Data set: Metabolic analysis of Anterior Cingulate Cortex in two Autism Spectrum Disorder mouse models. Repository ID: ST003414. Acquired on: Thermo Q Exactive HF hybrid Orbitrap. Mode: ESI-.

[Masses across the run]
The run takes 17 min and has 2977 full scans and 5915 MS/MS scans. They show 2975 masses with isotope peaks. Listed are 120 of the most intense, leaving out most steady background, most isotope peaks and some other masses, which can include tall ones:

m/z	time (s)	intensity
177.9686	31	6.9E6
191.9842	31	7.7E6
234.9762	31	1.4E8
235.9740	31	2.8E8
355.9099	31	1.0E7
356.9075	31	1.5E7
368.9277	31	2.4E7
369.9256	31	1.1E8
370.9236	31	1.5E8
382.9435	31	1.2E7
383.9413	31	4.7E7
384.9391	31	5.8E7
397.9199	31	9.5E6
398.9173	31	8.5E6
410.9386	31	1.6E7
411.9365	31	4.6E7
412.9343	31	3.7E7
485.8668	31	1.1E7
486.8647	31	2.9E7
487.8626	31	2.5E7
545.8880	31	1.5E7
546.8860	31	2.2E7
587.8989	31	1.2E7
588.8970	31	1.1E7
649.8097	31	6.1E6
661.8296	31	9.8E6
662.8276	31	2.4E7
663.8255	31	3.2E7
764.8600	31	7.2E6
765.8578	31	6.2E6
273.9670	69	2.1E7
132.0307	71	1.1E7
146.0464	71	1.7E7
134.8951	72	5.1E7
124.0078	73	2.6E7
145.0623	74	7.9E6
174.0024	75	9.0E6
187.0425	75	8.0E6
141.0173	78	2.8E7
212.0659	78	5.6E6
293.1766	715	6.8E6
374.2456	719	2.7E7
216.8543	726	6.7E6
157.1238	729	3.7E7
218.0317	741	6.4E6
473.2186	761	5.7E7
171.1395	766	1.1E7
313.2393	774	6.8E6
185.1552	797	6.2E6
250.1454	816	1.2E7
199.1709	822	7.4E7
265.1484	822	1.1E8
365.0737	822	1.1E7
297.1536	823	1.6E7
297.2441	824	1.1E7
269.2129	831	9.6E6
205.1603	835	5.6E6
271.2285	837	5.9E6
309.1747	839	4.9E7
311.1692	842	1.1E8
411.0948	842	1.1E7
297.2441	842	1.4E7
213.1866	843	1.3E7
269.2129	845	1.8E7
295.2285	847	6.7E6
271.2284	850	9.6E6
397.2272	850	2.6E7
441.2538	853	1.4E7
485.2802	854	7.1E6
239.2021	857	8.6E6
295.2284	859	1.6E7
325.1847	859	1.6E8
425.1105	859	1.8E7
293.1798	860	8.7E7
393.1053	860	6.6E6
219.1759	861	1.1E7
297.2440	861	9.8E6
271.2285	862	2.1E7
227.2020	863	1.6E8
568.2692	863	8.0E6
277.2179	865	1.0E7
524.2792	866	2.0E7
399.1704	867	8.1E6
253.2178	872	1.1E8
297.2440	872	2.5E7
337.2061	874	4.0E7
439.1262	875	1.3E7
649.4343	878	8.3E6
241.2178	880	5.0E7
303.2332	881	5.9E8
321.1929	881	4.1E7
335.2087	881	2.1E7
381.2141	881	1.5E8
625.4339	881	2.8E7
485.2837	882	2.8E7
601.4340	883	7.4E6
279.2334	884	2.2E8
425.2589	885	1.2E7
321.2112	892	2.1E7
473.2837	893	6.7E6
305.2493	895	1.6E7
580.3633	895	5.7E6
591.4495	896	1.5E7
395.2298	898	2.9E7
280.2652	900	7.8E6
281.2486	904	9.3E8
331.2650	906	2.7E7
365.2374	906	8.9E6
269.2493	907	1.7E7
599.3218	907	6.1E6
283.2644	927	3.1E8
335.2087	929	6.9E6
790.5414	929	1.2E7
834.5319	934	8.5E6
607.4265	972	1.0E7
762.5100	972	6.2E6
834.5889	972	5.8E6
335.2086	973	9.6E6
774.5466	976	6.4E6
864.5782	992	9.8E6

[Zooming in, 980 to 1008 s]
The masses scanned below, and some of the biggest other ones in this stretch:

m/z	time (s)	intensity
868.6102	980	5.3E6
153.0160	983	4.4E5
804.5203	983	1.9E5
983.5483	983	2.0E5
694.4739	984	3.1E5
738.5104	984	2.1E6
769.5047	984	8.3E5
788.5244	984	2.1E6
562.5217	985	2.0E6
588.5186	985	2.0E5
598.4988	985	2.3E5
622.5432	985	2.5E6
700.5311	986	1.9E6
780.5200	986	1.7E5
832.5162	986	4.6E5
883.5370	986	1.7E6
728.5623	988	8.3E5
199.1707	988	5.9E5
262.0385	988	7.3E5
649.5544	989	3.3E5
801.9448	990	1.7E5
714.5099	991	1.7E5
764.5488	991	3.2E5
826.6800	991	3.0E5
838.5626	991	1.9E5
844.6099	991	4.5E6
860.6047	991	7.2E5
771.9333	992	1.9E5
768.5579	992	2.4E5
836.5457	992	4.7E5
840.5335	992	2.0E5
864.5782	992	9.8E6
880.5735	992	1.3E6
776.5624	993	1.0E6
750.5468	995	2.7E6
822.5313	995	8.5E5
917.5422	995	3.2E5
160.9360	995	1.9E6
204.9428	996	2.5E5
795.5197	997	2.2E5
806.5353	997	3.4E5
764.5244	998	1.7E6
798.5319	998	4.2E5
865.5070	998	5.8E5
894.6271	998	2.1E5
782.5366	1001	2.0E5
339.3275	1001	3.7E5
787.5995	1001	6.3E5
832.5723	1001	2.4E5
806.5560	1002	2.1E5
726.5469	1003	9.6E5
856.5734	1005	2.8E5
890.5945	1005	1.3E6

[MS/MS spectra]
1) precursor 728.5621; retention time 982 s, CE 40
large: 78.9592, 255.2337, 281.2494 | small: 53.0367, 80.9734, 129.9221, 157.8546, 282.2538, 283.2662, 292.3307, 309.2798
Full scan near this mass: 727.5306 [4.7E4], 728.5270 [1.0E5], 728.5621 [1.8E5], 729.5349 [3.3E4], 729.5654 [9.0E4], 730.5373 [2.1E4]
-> Likely formula C41H80NO7P ([M-H]-, ion C41H79NO7P-). Class: Glycerophospholipids.
Peaks:
309.2798 = C20H37O2-
281.2494 = C18H33O2-
255.2337 = C16H31O2-
78.9592 = O3P-

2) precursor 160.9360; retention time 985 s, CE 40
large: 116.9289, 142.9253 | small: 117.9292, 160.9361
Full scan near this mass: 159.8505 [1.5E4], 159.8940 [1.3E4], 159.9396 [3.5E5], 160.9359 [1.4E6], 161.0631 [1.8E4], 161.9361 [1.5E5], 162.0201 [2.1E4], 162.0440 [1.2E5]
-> Likely inorganic or metal-containing ion.

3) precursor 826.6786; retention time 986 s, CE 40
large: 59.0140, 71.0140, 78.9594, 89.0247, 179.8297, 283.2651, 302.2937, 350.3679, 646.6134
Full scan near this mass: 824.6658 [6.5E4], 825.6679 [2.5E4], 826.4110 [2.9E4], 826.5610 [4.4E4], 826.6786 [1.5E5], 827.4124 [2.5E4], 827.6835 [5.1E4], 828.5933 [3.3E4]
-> Tentative composition C48H92NO9-. A better scan would help confirm this.

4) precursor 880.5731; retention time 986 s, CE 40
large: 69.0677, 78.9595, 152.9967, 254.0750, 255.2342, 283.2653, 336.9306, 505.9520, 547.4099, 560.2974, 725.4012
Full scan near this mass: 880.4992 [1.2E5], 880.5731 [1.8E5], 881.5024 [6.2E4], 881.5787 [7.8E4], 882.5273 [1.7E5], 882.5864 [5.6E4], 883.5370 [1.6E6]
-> A weak lead: PS 42:5;O, C48H84NO11P, [M-H]-.
Peaks:
283.2653 = C18H35O2-
255.2342 = C16H31O2-
152.9967 = C3H6O5P-
78.9595 = O3P-

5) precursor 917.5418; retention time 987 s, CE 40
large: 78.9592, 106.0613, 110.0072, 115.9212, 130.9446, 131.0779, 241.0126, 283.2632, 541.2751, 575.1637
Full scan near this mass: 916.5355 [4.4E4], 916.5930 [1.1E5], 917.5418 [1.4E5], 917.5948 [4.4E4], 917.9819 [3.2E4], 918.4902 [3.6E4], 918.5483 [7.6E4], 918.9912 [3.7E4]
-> Tentative composition C47H82O15P-. Some main peaks are unassigned, so the spectrum may be mixed.

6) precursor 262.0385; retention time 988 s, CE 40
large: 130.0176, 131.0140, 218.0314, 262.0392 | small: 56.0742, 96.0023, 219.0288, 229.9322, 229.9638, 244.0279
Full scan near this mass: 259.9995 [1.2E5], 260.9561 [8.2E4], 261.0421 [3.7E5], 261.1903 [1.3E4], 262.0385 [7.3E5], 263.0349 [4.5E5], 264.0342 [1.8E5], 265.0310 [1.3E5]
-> Likely metal adduct ion.

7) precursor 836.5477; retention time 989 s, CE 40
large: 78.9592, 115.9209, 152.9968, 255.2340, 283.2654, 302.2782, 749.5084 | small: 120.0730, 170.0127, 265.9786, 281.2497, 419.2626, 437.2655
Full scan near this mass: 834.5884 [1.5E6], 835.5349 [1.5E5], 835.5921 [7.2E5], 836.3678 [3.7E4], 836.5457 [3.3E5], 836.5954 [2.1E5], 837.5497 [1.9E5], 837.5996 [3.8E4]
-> Probably PS 40:5, C46H80NO10P, as [M-H]-.
Peaks:
419.2626 = C31H33N-•
283.2654 = C18H35O2-
281.2497 = C18H33O2-
255.2340 = C16H31O2-
152.9968 = C3H6O5P-
78.9592 = O3P-

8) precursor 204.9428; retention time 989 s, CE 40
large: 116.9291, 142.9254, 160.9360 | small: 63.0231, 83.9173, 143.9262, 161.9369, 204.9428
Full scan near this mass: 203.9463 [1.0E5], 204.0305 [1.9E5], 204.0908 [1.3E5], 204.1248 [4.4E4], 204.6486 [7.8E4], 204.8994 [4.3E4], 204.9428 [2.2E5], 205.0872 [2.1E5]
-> Likely inorganic or metal-containing ion. The spectrum may be mixed.

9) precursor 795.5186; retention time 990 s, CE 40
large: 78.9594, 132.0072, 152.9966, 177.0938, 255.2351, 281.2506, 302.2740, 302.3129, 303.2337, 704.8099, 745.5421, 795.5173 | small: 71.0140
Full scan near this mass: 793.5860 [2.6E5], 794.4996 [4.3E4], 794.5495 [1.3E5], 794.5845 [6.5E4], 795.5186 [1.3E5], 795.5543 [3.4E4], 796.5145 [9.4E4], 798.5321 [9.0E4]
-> phosphatidylglycerol (or its isomer BMP); PG 18:1_20:4; C44H77O10P; [M-H]-.
Peaks:
795.5173 = precursor
303.2337 = C20H31O2-
152.9966 = C3H6O5P-
78.9594 = O3P-
71.0140 = C3H3O2-

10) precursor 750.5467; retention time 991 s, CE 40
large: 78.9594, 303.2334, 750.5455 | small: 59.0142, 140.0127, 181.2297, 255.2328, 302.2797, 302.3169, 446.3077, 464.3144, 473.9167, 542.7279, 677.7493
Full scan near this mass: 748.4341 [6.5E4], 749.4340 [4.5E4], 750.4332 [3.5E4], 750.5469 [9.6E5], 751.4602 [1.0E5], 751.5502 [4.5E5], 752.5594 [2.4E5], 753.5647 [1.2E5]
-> Likely formula C43H78NO7P ([M-H]-, ion C43H77NO7P-). Class: Glycerophospholipids.
Peaks:
750.5455 = precursor
303.2334 = C20H31O2-
255.2328 = C16H31O2-
140.0127 = C2H7NO4P-
78.9594 = O3P-
59.0142 = C2H3O2-

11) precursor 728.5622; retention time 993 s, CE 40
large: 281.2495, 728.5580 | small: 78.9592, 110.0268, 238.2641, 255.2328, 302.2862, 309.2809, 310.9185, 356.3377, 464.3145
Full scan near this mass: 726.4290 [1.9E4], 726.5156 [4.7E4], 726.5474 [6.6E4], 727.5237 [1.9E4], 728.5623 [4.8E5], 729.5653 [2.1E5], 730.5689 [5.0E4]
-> Likely formula C41H80NO7P ([M-H]-, ion C41H79NO7P-). Class: Glycerophospholipids.
Peaks:
728.5580 = precursor
309.2809 = C20H37O2-
302.2862 = C21H36N-
281.2495 = C18H33O2-
255.2328 = C16H31O2-
78.9592 = O3P-

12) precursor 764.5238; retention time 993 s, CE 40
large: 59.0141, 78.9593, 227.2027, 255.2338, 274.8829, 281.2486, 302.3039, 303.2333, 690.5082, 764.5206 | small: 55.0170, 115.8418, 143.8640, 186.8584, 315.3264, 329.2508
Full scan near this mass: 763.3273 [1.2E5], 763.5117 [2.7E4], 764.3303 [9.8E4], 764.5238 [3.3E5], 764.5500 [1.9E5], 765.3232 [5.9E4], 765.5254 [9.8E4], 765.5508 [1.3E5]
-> Likely formula C43H76NO8P ([M-H]-, ion C43H75NO8P-). Class: Glycerophospholipids.
Peaks:
764.5206 = precursor
303.2333 = C20H31O2-
281.2486 = C18H33O2-
255.2338 = C16H31O2-
227.2027 = C14H27O2-
78.9593 = O3P-
59.0141 = C2H3O2-

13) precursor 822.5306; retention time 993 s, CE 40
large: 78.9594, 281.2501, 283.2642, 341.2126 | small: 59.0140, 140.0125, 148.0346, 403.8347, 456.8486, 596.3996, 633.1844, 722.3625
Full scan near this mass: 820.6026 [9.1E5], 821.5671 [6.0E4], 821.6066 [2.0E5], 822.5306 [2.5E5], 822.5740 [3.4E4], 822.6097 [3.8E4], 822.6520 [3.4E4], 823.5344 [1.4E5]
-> Tentative composition C45H77NO10P-. Class: Glycerophospholipids.
Peaks:
341.2126 = C22H29O3-
283.2642 = C18H35O2-
281.2501 = C18H33O2-
140.0125 = C2H7NO4P-
78.9594 = O3P-
59.0140 = C2H3O2-

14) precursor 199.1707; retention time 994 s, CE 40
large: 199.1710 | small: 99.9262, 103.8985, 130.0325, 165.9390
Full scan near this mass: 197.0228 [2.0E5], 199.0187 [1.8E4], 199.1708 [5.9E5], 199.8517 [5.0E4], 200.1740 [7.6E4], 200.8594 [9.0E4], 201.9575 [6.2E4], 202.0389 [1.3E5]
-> Tentative composition C12H23O2-.

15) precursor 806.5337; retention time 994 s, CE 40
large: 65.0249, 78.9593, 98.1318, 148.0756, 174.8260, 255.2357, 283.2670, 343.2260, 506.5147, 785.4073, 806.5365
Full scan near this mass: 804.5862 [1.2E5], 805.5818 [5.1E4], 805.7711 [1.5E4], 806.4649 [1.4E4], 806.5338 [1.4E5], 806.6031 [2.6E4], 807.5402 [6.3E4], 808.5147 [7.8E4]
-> Tentative composition C45H77NO9P-. A better scan would help confirm this.

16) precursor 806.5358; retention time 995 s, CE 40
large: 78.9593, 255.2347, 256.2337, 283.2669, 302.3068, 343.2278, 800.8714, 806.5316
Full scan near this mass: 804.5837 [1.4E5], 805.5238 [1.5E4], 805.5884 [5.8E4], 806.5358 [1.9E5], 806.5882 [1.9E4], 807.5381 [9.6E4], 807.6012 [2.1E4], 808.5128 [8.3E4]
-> A weak lead: PE 40:6;O, C45H78NO9P, [M-H]-.
Peaks:
806.5316 = precursor
343.2278 = C22H31O3-
302.3068 = C18H40NO2-
78.9593 = O3P-

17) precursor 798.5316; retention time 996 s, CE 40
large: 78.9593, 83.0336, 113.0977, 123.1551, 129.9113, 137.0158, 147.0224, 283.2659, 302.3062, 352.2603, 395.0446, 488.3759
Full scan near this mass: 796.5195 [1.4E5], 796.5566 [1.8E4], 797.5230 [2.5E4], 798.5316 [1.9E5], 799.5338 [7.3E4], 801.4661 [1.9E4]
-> Tentative composition C43H77NO10P-. Class: Glycerophospholipids.
Peaks:
488.3759 = C30H50NO4-
283.2659 = C18H35O2-
147.0224 = C5H8O3P-
113.0977 = C7H13O-
78.9593 = O3P-

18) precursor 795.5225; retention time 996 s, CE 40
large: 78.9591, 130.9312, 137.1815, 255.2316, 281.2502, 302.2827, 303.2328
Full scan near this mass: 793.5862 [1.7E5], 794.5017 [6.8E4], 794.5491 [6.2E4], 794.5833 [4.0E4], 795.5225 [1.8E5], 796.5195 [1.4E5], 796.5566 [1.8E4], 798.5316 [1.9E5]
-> Likely formula C44H77O10P ([M-H]-, ion C44H76O10P-). Class: Glycerophospholipids. A better scan would help confirm this.
Peaks:
303.2328 = C20H31O2-
281.2502 = C18H33O2-
78.9591 = O3P-

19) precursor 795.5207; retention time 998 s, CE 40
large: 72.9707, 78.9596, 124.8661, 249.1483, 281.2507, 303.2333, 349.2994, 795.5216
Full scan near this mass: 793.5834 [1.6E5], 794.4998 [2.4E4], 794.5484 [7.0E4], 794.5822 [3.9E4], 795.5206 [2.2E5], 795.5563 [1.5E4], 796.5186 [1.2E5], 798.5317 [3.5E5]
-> Tentative composition C44H76O10P-.

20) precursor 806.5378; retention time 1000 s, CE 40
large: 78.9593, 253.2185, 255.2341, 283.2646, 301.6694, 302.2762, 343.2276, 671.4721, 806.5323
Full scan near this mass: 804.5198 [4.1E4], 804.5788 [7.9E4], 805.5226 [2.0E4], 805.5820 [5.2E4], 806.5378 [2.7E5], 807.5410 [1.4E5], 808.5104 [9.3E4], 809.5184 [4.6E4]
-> Probably PE 40:6;O, C45H78NO9P, as [M-H]-.
Peaks:
806.5323 = precursor
671.4721 = C40H66NO5P-•
283.2646 = C18H35O2-
255.2341 = C16H31O2-
253.2185 = C16H29O2-
78.9593 = O3P-

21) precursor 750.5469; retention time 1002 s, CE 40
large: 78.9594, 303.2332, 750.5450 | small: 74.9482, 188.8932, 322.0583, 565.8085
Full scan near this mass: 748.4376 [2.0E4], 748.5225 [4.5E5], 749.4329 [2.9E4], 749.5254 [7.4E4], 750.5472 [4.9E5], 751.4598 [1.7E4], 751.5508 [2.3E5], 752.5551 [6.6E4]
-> Tentative composition C43H77NO7P-.
Peaks:
750.5450 = precursor
303.2332 = C20H31O2-
78.9594 = O3P-

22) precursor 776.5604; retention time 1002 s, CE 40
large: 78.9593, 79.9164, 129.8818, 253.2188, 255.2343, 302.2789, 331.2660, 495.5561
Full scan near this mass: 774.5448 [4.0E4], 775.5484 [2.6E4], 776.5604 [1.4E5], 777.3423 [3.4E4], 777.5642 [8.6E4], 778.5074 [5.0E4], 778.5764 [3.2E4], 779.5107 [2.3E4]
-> A weak lead: PE O-40:6, C45H80NO7P, [M-H]-. A better scan would help confirm this.
Peaks:
331.2660 = C22H35O2-
255.2343 = C16H31O2-
253.2188 = C16H29O2-
78.9593 = O3P-

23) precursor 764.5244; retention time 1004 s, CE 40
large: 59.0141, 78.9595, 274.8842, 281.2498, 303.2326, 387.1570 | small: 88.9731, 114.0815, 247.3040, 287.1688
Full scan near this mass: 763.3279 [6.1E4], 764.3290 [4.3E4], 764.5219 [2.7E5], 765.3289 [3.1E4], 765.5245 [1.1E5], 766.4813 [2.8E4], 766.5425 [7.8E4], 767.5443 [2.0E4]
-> Tentative composition C43H75NO8P-. A better scan would help confirm this.

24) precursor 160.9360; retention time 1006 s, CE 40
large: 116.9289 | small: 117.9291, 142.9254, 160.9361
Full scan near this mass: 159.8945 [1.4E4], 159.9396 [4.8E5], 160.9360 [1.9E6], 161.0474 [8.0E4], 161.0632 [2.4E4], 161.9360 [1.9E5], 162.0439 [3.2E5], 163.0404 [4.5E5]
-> Likely inorganic or metal-containing ion.

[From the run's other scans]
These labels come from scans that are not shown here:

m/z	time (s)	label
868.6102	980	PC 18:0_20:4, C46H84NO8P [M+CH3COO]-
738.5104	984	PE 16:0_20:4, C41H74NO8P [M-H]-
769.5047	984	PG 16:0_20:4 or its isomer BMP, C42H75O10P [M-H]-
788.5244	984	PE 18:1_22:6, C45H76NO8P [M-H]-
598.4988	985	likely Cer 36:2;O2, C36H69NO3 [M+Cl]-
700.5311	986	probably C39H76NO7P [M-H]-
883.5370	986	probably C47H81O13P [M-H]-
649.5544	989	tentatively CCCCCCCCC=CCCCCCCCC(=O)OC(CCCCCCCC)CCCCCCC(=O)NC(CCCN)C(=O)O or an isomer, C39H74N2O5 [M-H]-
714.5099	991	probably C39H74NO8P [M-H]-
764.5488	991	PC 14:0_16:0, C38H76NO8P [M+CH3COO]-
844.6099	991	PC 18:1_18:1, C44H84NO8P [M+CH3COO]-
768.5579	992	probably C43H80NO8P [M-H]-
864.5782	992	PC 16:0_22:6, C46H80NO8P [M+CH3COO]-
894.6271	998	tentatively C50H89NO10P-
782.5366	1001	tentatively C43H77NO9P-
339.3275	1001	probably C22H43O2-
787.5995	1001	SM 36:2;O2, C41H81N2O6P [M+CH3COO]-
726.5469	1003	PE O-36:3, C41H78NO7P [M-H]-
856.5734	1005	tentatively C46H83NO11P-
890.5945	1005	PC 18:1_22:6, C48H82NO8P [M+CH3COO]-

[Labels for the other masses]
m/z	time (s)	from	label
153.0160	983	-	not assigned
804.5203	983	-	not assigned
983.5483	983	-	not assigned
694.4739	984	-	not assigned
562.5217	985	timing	probably [M-H]- of the molecule that gives 598.4988 (likely Cer 36:2;O2)
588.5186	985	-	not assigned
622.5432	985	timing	probably [M+CH3COO]- of the molecule that gives 598.4988 (likely Cer 36:2;O2)
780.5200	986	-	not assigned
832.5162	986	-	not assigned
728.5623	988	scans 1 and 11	probably C41H80NO7P [M-H]-
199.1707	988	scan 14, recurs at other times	tentatively C12H23O2- (perhaps background, or a peak's tail)
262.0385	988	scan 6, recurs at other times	probably a metal adduct ion (perhaps background, or a peak's tail)
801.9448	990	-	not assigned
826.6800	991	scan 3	tentatively C48H92NO9-
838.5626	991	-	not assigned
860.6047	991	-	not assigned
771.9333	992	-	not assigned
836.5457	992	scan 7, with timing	likely PS 40:5, C46H80NO10P [M-H]-, though it may just be [M-H+HCOONa]- of the molecule that gives 768.5579 (C43H80NO8P)
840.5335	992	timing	probably [M+Cl]- of the molecule that gives 864.5782 (PC 16:0_22:6)
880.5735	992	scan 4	tentatively PS 42:5;O, C48H84NO11P [M-H]-
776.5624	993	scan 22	tentatively PE O-40:6, C45H80NO7P [M-H]-
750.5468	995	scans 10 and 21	probably C43H78NO7P [M-H]-
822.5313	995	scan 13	tentatively C45H77NO10P-
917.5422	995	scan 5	tentatively C47H82O15P- (the spectrum may be mixed)
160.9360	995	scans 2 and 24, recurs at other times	probably an inorganic or metal-containing ion (perhaps background, or a peak's tail)
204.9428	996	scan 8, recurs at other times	probably an inorganic or metal-containing ion (perhaps background, or a peak's tail)
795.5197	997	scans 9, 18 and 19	PG 18:1_20:4 or its isomer BMP, C44H77O10P [M-H]-
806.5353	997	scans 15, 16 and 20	likely PE 40:6;O, C45H78NO9P [M-H]-
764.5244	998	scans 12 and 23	probably C43H76NO8P [M-H]-
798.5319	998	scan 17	tentatively C43H77NO10P-
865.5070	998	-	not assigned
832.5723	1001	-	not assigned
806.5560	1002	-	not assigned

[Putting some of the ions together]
- At 985 s, 3 masses probably come from one molecule, likely Cer 36:2;O2 (C36H69NO3): 598.4988 [M+Cl]-, 562.5217 [M-H]- and 622.5432 [M+CH3COO]-.
- At 992 s, 2 masses probably come from one molecule, PC 16:0_22:6 (C46H80NO8P): 864.5782 [M+CH3COO]- and 840.5335 [M+Cl]-.